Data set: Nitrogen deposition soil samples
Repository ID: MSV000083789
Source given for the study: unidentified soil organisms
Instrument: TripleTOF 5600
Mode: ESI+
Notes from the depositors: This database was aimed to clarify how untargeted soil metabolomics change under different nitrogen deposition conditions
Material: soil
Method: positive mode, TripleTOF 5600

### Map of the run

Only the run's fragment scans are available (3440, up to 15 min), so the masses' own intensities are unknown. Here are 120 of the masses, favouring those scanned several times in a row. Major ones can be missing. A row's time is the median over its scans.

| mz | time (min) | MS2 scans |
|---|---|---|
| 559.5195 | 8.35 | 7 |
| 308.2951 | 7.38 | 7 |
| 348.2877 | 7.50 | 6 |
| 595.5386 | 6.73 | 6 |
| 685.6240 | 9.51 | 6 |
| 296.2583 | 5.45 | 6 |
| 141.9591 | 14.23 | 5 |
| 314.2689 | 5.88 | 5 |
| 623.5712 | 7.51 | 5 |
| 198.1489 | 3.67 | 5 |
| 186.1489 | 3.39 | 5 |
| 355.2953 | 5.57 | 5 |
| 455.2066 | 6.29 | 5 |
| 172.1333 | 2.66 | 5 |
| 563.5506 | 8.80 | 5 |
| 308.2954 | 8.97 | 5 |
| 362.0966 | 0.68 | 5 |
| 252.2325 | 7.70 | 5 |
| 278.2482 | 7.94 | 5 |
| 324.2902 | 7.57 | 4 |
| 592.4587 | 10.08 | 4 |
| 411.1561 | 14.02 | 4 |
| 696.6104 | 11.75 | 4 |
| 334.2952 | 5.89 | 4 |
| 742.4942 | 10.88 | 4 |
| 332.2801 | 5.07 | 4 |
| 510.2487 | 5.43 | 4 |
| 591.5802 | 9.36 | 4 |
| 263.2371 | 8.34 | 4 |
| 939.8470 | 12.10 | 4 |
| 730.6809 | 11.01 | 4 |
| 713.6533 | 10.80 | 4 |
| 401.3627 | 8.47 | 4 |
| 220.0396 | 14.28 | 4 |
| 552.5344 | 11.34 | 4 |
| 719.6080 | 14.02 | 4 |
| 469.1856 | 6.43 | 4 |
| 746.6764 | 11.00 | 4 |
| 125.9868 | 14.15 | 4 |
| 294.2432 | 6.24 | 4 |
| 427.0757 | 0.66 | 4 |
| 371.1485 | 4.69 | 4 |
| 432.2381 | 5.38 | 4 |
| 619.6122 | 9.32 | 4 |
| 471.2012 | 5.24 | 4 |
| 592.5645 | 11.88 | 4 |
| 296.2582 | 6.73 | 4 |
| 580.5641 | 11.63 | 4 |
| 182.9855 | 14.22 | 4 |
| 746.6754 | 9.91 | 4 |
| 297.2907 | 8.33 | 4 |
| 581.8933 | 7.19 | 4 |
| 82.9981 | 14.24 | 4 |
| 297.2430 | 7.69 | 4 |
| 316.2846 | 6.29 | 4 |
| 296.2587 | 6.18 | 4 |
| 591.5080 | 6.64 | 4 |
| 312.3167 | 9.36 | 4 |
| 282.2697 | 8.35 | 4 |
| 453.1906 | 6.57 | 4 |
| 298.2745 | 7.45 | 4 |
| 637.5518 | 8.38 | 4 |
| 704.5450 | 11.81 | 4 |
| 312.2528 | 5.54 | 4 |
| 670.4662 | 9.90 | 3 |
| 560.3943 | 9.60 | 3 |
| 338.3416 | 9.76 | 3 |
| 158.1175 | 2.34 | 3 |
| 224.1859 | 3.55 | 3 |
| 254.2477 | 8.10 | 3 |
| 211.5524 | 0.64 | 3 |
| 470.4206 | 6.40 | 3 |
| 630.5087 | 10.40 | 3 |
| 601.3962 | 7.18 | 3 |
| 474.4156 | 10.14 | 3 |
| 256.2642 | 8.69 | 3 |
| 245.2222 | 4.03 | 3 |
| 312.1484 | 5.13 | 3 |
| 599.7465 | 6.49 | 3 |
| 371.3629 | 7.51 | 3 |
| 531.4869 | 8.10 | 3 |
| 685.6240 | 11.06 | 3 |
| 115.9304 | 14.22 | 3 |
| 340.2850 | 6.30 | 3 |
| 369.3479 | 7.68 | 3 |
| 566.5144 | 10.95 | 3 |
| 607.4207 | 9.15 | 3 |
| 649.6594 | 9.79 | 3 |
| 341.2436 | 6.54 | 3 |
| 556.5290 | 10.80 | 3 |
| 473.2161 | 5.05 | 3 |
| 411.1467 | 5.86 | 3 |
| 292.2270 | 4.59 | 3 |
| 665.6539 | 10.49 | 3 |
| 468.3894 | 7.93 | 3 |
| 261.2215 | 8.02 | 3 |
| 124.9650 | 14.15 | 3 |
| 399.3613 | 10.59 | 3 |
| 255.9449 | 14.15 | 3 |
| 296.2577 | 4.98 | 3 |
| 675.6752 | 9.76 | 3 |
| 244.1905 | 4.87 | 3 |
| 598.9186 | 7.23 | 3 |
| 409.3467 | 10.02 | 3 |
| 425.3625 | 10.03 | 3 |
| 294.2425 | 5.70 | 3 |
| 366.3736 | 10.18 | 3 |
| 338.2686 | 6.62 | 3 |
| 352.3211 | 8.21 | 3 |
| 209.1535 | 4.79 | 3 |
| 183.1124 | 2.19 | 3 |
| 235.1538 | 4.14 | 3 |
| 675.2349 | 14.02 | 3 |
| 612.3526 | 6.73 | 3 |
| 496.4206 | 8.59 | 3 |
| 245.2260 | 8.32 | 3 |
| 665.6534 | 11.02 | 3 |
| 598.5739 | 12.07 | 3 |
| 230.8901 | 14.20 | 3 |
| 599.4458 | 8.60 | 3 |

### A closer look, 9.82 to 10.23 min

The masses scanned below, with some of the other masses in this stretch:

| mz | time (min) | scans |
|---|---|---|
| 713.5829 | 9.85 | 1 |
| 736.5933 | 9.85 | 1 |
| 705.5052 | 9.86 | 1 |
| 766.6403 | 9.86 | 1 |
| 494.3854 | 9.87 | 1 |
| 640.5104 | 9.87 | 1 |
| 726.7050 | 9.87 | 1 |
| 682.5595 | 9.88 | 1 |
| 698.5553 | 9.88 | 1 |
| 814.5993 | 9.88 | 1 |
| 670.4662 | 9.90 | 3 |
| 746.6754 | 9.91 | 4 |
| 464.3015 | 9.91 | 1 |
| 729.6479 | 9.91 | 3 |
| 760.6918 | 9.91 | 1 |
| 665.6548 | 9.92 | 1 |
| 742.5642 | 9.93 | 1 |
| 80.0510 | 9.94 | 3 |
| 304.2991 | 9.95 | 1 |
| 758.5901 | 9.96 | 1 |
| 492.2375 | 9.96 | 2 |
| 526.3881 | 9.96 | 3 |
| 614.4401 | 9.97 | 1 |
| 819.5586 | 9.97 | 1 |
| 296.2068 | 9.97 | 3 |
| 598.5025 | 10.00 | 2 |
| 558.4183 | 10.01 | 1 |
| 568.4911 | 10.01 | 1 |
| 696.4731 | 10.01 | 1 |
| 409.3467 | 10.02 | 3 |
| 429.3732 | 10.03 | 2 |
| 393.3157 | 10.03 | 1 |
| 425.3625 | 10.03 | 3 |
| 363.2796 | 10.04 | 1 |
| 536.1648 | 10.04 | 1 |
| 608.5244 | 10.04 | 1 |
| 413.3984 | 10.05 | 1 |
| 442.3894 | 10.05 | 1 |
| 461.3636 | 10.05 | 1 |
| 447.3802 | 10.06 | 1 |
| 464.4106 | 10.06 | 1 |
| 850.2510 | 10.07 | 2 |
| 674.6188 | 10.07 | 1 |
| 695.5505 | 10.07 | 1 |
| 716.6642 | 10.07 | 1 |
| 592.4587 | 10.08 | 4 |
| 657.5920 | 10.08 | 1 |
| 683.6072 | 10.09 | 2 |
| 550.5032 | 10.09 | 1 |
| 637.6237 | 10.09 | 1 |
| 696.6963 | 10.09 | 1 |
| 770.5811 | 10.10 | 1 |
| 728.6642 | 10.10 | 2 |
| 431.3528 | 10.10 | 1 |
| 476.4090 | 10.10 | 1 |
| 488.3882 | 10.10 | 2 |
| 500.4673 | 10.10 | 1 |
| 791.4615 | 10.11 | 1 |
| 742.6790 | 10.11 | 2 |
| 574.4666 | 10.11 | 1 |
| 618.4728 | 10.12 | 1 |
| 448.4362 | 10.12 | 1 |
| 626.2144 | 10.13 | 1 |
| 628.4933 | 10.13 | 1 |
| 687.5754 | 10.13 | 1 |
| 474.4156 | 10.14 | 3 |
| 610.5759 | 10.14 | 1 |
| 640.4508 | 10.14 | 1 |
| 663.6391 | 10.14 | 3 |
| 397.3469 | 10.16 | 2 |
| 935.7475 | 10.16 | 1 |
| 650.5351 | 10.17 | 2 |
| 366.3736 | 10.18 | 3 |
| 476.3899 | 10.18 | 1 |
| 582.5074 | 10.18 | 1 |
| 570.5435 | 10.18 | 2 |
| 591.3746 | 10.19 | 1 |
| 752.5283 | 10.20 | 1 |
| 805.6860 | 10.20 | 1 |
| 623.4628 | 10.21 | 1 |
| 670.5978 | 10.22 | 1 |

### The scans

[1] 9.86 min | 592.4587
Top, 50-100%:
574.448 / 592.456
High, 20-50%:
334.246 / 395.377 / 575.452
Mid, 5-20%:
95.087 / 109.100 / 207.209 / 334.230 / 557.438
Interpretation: Tentative composition C32H66NO6S+. A better scan would help confirm this.
Candidates for C32H65NO6S [M+H]+, with the chance of each: CCCCCCCCCCCCCCC(O)C(CS(=O)(=O)O)NC(=O)C(O)CCCCCCCCCCCCC (0.25); CC(C)CCCCCCCCCCCC(O)C(CS(=O)(=O)O)NC(=O)C(O)CCCCCCCCCCC(C)C (0.18); CCCCCCCCCCCCCCCCCC(O)C(CS(=O)(=O)O)NC(=O)C(O)CCCCCCCCCC (0.03); CCCCCCCCCCCCCCCC(O)C(CS(=O)(=O)O)NC(=O)C(O)CCCCCCCCCCCC (0.03); CCCCCCCCCCCCCCCCC(O)C(CS(=O)(=O)O)NC(=O)C(O)CCCCCCCCCCC (0.03); something else (0.48)
Peak assignments: 95.087 = C7H11+; 207.209 = C15H27+; 574.448 = C32H64NO5S+ (H2O lost); 592.456 = precursor

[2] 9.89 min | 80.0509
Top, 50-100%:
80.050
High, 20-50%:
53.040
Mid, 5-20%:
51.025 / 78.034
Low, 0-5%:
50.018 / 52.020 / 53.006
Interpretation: Ion formula C5H6N+; adduct and structure open.

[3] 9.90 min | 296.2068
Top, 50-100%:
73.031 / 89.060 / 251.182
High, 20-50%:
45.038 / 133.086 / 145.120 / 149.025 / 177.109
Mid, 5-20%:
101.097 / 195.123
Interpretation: Likely formula C13H26O6 ([M+NH4]+, ion C13H30NO6+). Some main peaks are unassigned, so the spectrum may be mixed.

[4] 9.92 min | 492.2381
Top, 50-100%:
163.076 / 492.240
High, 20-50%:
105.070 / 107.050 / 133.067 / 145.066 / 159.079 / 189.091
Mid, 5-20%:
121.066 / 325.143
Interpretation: Likely formula C29H30O6 ([M+NH4]+, ion C29H34NO6+).
Candidates for C29H30O6 [M+NH4]+, with the chance of each: c1ccc(OCC2CO2)c(Cc2cccc(Cc3ccccc3OCC3CO3)c2OCC2CO2)c1 (0.09); CC(c1ccc(OCC2CO2)cc1)(c1ccc(OCC2CO2)cc1)c1ccc(OCC2CO2)cc1 (0.06); c1cc(OCC2CO2)ccc1Cc1ccc(Cc2ccc(OCC3CO3)cc2)c(OCC2CO2)c1 (0.04); something else (0.81)
Peak assignments: 105.070 = C8H9+; 107.050 = C7H7O+; 145.066 = C10H9O+; 159.079 = C11H11O+; 163.076 = C10H11O2+; 189.091 = C12H13O2+; 325.143 = C20H21O4+ (C9H13NO2 lost); 492.240 = precursor

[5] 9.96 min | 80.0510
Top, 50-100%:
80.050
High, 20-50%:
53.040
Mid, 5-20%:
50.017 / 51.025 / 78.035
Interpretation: Ion formula C5H6N+; adduct and structure open.

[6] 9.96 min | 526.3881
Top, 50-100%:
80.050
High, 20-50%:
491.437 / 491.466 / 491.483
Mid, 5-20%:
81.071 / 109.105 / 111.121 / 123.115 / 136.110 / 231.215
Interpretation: Low-mass fragments fit 81.071 C6H9+, 80.050 C5H6N+. Formula: undetermined. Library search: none.

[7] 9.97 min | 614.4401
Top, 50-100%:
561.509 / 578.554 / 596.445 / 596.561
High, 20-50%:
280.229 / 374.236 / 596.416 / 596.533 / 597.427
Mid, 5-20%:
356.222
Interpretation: Ion formula C32H65NNaO6S+; adduct and structure open. Another ion of the same compound would help confirm this. Some main peaks are unassigned, so the spectrum may be mixed.

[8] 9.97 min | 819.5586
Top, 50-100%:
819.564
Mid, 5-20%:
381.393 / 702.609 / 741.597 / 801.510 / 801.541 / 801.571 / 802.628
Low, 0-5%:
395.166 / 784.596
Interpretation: Tentative composition C47H79O11+. Another ion of the same compound would help confirm this.

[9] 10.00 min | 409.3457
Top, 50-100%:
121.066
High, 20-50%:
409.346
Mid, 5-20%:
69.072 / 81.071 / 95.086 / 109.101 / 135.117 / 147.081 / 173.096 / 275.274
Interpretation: Likely formula C29H44O ([M+H]+, ion C29H45O+). Class: Steroids and steroid derivatives.
Candidates for C29H44O [M+H]+, with the chance of each: C=C(C)C(CC)CCC(C)C1CCC2C3CCC4=CC(=O)C=CC4(C)C3CCC12C (in silico) (0.14); something else (0.86)
Peak assignments: 81.071 = C6H9+; 95.086 = C7H11+; 109.101 = C8H13+; 121.066 = C8H9O+; 135.117 = C10H15+; 147.081 = C10H11O+; 173.096 = C12H13O+; 275.274 = C20H35+ (C9H10O lost); 409.346 = precursor

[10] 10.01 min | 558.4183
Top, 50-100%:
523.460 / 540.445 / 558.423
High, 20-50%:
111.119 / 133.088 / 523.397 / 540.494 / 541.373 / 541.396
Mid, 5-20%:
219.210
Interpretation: Formula: undetermined. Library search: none.

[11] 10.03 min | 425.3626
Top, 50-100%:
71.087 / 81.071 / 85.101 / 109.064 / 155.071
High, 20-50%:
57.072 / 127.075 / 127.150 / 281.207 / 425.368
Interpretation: [M+H]+ of DINCH (C26H48O4); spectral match. CC(C)CCCCCCOC(=O)C1CCCCC1C(=O)OCCCCCCC(C)C.
Peak assignments: 71.087 = C5H11+; 81.071 = C6H9+; 85.101 = C6H13+; 109.064 = C7H9O+; 127.075 = C7H11O2+; 155.071 = C8H11O3+

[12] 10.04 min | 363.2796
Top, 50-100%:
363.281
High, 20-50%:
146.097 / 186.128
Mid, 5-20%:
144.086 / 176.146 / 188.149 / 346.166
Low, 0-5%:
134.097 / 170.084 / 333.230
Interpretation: Tentatively Bis(2,6-diisopropylphenyl)carbodiimide, CC(C)c1cccc(C(C)C)c1N=C=Nc1c(C(C)C)cccc1C(C)C or a related isomer (C25H34N2, [M+H]+).
Candidates for C25H34N2 [M+H]+, with the chance of each: Bis(2,6-diisopropylphenyl)carbodiimide, CC(C)c1cccc(C(C)C)c1N=C=Nc1c(C(C)C)cccc1C(C)C (0.33); N,N'-bis[2,3-di(propan-2-yl)phenyl]methanediimine, CC(C)c1cccc(N=C=Nc2cccc(C(C)C)c2C(C)C)c1C(C)C (0.04); CC(C)c1ccc(N=C=Nc2c(C(C)C)cccc2C(C)C)c(C(C)C)c1 (0.04); something else (0.59)
Peak assignments: 134.097 = C9H12N+; 146.097 = C10H12N+; 186.128 = C13H16N+ (C12H19N lost); 333.230 = C23H29N2+ (C2H6 lost); 363.281 = precursor

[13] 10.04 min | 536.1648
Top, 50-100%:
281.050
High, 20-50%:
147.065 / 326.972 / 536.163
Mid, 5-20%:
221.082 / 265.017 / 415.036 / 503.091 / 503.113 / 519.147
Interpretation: Reads as siloxane background ion.

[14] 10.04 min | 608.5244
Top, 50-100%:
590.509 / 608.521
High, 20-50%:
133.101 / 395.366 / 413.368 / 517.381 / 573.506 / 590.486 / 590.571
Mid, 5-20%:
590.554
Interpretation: A weak lead: Cer 37:3;O4, C37H69NO5, [M+H]+.

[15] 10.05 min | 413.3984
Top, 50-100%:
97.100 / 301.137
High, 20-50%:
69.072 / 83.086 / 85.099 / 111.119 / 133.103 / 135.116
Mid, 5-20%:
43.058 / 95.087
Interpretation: Low-mass fragments fit 97.100 C7H13+, 83.086 C6H11+. Formula: undetermined. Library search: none.

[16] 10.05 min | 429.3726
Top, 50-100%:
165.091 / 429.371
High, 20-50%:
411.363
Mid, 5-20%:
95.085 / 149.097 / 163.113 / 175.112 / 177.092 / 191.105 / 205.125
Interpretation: Ion formula C29H49O2+; adduct and structure open. Class: Prenol lipids.
Candidates, with the chance of each: Cc1c(C)c2c(c(C)c1O)C=CC(C)(CCCC(C)CCCC(C)CCCC(C)C)O2 as [M+H]+ (0.12); Tocopherylquinone, CC1=C(C)C(=O)C(CCC(C)(O)CCCC(C)CCCC(C)CCCC(C)C)=C(C)C1=O as [M+H-H2O]+ (0.09); Cc1c(C)c2c(c(C)c1O)CCC(C)(CCCC(C)CCCC(C)CCCC(C)(C)O)O2 as [M+H-H2O]+ (0.04); 13-hydroxy-alpha-tocopherol, Cc1c(C)c2c(c(C)c1O)CCC(C)(CCCC(C)CCCC(C)CCCC(C)CO)O2 as [M+H-H2O]+ (0.03); something else (0.72)
Peak assignments: 95.085 = C7H11+; 149.097 = C10H13O+; 163.113 = C11H15O+; 165.091 = C10H13O2+; 175.112 = C12H15O+; 177.092 = C11H13O2+; 191.105 = C12H15O2+; 411.363 = C29H47O+ (H2O lost); 429.371 = precursor

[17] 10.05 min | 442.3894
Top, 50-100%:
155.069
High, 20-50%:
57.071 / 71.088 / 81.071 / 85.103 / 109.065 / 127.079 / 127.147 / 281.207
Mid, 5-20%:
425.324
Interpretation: Appears at about the same time as scan 11, and the two masses fit one molecule, C26H48O4, as [M+H]+ there and [M+NH4]+ here. So this ion is probably C26H52NO4+.
Peak assignments: 57.071 = C4H9+; 81.071 = C6H9+; 109.065 = C7H9O+; 127.147 = C9H19+; 155.069 = C8H11O3+

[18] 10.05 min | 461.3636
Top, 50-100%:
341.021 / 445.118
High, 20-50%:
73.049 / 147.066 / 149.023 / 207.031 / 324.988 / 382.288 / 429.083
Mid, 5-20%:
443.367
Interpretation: Reads as siloxane background ion.

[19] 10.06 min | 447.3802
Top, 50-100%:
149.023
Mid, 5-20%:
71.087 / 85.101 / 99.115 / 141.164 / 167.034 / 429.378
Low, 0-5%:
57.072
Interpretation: Tentative composition C29H51O3+.

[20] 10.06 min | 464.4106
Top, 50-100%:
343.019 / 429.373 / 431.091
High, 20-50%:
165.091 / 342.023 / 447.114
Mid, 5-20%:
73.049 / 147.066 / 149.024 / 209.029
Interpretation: Tentative composition C29H54NO3+. Some main peaks are unassigned, so the spectrum may be mixed.

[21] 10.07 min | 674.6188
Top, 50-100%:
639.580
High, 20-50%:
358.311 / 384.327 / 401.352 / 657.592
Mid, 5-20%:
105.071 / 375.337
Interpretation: Tentative composition C42H80N3O3+. Another ion of the same compound would help confirm this.
Peak assignments: 105.071 = C8H9+; 358.311 = C24H40NO+; 375.337 = C24H43N2O+; 401.352 = C26H45N2O+; 639.580 = C42H75N2O2+ (H2O + NH3 lost); 657.592 = C42H77N2O3+ (NH3 lost)

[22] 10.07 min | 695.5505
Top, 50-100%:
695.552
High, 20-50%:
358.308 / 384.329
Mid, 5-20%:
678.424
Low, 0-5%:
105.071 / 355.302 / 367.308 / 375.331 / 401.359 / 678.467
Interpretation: Likely formula C42H76N2O3 ([M+K]+, ion C42H76KN2O3+). Another ion of the same compound would help confirm this.
Peak assignments: 105.071 = C8H9+; 355.302 = C25H39O+; 358.308 = C24H40NO+; 384.329 = C26H42NO+; 695.552 = precursor

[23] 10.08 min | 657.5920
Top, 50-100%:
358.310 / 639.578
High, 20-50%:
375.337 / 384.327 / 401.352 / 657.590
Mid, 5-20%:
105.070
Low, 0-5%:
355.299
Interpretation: Appears at about the same time as scan 22, and together they fit one molecule, C42H76N2O3, as [M+K]+ there and [M+H]+ here. The ion is then C42H77N2O3+.
Peak assignments: 105.070 = C8H9+; 358.310 = C24H40NO+; 375.337 = C24H43N2O+; 384.327 = C26H42NO+; 401.352 = C26H45N2O+; 639.578 = C42H75N2O2+ (H2O lost); 657.590 = precursor

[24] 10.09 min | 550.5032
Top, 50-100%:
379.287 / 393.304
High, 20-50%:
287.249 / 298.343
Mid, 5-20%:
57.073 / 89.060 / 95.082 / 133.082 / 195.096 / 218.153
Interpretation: Low-mass fragments fit 89.060 C4H9O2+. Often a marker: 89.060 (polyethylene glycol unit); isomers are possible. Formula: undetermined. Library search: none.

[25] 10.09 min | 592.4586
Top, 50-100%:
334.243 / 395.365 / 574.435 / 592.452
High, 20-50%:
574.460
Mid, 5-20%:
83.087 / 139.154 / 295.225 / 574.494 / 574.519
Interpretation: Ion formula C35H62NO6+; adduct and structure open. A better scan would help confirm this.

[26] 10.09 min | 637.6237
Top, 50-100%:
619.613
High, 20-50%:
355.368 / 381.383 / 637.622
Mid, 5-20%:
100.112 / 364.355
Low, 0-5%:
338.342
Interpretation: Likely formula C40H80N2O3 ([M+H]+, ion C40H81N2O3+).
Candidates for C40H80N2O3 [M+H]+, with the chance of each: CCCCCCCCCCCCCCCC(=O)NCCCCCCNC(=O)CCCCCCCCCCC(O)CCCCCC (in silico) (0.06); CCCCCCCCCCCCCCCC(=O)NCCCCCCNC(=O)CC(O)CCCCCCCCCCCCCCC (in silico) (0.04); something else (0.90)
Peak assignments: 100.112 = C6H14N+; 338.342 = C22H44NO+; 355.368 = C22H47N2O+; 364.355 = C24H46NO+; 381.383 = C24H49N2O+; 619.613 = C40H79N2O2+ (H2O lost); 637.622 = precursor

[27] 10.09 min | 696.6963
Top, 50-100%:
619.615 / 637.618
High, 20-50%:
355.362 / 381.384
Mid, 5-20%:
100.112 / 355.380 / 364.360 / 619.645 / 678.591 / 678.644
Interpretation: Reads as inorganic or metal-containing ion.

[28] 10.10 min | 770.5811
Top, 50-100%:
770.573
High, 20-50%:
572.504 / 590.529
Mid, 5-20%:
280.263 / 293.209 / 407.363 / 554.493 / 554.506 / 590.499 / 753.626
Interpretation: Formula: undetermined. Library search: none.

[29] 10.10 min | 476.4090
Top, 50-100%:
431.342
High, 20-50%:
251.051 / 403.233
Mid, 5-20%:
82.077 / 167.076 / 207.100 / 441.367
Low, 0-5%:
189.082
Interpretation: Tentative composition C30H54NO3+.

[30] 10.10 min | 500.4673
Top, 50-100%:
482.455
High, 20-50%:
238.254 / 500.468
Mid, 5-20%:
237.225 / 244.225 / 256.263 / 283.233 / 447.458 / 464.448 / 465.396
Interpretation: A weak lead: Cer 30:0;O3, C30H61NO4, [M+H]+.
Peak assignments: 238.254 = C16H32N+; 256.263 = C16H34NO+; 464.448 = C30H58NO2+ (2 H2O lost); 482.455 = C30H60NO3+ (H2O lost); 500.468 = precursor

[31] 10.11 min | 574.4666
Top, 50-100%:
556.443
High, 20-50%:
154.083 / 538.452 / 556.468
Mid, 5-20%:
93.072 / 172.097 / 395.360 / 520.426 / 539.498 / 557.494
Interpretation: Tentative composition C32H64NO7+. A better scan would help confirm this.

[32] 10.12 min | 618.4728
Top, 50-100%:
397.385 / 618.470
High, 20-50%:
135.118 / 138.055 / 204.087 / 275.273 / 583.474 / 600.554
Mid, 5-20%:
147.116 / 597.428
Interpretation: Tentative composition C37H64NO6+.
Peak assignments: 135.118 = C10H15+; 138.055 = C7H8NO2+; 147.116 = C11H15+; 204.087 = C8H14NO5+; 275.273 = C20H35+; 397.385 = C29H49+; 618.470 = precursor

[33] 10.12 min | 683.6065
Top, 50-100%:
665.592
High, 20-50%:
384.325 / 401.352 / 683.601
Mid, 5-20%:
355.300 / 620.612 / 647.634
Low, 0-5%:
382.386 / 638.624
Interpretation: Losses from the precursor: H2O to 665.592, HCl to 647.634. Formula: undetermined. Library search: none.

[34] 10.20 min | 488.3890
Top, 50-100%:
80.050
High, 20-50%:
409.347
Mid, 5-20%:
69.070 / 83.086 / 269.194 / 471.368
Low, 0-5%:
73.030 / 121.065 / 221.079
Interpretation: Tentative composition C34H50NO+.
Peak assignments: 69.070 = C5H9+; 80.050 = C5H6N+; 83.086 = C6H11+; 409.347 = C29H45O+ (C5H5N lost)

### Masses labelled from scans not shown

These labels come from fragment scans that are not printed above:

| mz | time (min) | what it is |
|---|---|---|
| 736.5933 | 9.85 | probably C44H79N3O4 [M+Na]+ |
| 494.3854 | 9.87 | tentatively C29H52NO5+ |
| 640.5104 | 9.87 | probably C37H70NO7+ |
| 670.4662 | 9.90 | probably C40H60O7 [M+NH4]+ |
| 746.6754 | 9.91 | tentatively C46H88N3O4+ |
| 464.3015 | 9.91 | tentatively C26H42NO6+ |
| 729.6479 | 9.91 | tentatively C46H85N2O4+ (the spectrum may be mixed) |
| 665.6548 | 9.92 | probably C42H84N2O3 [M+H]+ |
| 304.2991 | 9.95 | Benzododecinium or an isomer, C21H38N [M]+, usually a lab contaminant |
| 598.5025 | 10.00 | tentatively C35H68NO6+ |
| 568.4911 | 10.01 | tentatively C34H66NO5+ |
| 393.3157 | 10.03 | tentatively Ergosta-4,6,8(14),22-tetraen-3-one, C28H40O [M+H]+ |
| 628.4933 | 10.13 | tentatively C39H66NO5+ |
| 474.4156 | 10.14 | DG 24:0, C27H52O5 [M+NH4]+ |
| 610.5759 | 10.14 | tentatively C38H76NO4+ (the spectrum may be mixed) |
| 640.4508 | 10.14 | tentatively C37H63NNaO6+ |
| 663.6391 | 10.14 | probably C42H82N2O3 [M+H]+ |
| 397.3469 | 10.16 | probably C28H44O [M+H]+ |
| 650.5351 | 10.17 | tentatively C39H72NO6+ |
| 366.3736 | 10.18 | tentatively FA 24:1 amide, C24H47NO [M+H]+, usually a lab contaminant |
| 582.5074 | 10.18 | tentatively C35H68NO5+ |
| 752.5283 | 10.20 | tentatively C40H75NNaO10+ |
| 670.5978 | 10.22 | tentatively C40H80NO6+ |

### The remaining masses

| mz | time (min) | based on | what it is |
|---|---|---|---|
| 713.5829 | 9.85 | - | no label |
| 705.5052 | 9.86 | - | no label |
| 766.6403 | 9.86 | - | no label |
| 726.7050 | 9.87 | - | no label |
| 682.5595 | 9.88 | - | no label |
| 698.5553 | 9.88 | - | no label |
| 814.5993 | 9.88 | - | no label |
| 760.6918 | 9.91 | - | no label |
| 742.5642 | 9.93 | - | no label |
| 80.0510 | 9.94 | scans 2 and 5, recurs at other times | probably C5H6N+ (perhaps background, or a peak's tail) |
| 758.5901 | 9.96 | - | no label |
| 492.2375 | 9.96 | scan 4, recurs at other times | probably C29H30O6 [M+NH4]+ (perhaps background, or a peak's tail) |
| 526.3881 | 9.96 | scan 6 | no label |
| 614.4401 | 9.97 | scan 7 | probably C32H65NNaO6S+ (the spectrum may be mixed) |
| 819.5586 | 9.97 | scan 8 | tentatively C47H79O11+ |
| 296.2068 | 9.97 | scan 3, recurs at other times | probably C13H26O6 [M+NH4]+ (the spectrum may be mixed) (perhaps background, or a peak's tail) |
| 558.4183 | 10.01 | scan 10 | no label |
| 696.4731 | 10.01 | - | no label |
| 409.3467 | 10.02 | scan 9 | probably C29H44O [M+H]+ |
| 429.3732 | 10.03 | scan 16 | C29H49O2+ |
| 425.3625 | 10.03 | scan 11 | putatively DINCH, C26H48O4 [M+H]+, usually a lab contaminant |
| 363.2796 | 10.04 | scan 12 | tentatively Bis(2,6-diisopropylphenyl)carbodiimide or an isomer, C25H34N2 [M+H]+, usually a lab contaminant |
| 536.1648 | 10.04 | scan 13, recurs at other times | probably a siloxane background ion (perhaps background, or a peak's tail) |
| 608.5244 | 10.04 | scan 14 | tentatively Cer 37:3;O4, C37H69NO5 [M+H]+ |
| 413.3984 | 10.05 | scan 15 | no label |
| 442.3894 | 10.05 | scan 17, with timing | probably [M+NH4]+ of the molecule that gives 425.3625 (putatively DINCH), usually a lab contaminant |
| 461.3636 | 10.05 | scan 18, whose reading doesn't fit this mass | no label |
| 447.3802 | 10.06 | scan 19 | tentatively C29H51O3+ |
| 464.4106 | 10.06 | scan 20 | tentatively C29H54NO3+ (the spectrum may be mixed) |
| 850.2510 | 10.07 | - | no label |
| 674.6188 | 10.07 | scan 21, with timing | probably [M+NH4]+ of the molecule that gives 695.5505 (C42H76N2O3) |
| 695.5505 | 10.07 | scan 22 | probably C42H76N2O3 [M+K]+ |
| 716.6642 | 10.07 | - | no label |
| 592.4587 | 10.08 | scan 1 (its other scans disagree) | tentatively C32H66NO6S+ |
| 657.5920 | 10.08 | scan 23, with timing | probably [M+H]+ of the molecule that gives 695.5505 (C42H76N2O3) |
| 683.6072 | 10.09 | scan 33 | no label |
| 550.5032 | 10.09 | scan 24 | no label |
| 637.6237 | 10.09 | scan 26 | probably C40H80N2O3 [M+H]+ |
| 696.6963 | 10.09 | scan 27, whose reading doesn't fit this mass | no label |
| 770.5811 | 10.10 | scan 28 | no label |
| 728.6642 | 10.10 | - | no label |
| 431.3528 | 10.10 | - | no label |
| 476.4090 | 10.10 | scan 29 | tentatively C30H54NO3+ |
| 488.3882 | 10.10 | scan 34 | tentatively C34H50NO+ |
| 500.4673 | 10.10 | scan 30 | tentatively Cer 30:0;O3, C30H61NO4 [M+H]+ |
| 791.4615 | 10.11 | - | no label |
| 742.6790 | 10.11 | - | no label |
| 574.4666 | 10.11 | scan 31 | tentatively C32H64NO7+ |
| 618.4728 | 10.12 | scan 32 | tentatively C37H64NO6+ |
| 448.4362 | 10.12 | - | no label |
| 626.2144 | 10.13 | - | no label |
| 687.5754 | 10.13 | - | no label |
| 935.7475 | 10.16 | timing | probably [2M+Na]+ of the molecule that gives 474.4156 (DG 24:0) |
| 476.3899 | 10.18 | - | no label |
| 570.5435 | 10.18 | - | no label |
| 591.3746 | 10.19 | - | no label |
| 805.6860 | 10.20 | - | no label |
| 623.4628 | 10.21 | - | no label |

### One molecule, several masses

- At 10.03 min, 2 masses probably come from one molecule, putatively DINCH (C26H48O4), usually a lab contaminant: 425.3625 [M+H]+ and 442.3894 [M+NH4]+.
- At 10.07 min, 3 masses probably come from one molecule, C42H76N2O3: 695.5505 [M+K]+, 657.5920 [M+H]+ and 674.6188 [M+NH4]+.
- At 10.14 min, 2 masses probably come from one molecule, DG 24:0 (C27H52O5): 474.4156 [M+NH4]+ and 935.7475 [2M+Na]+.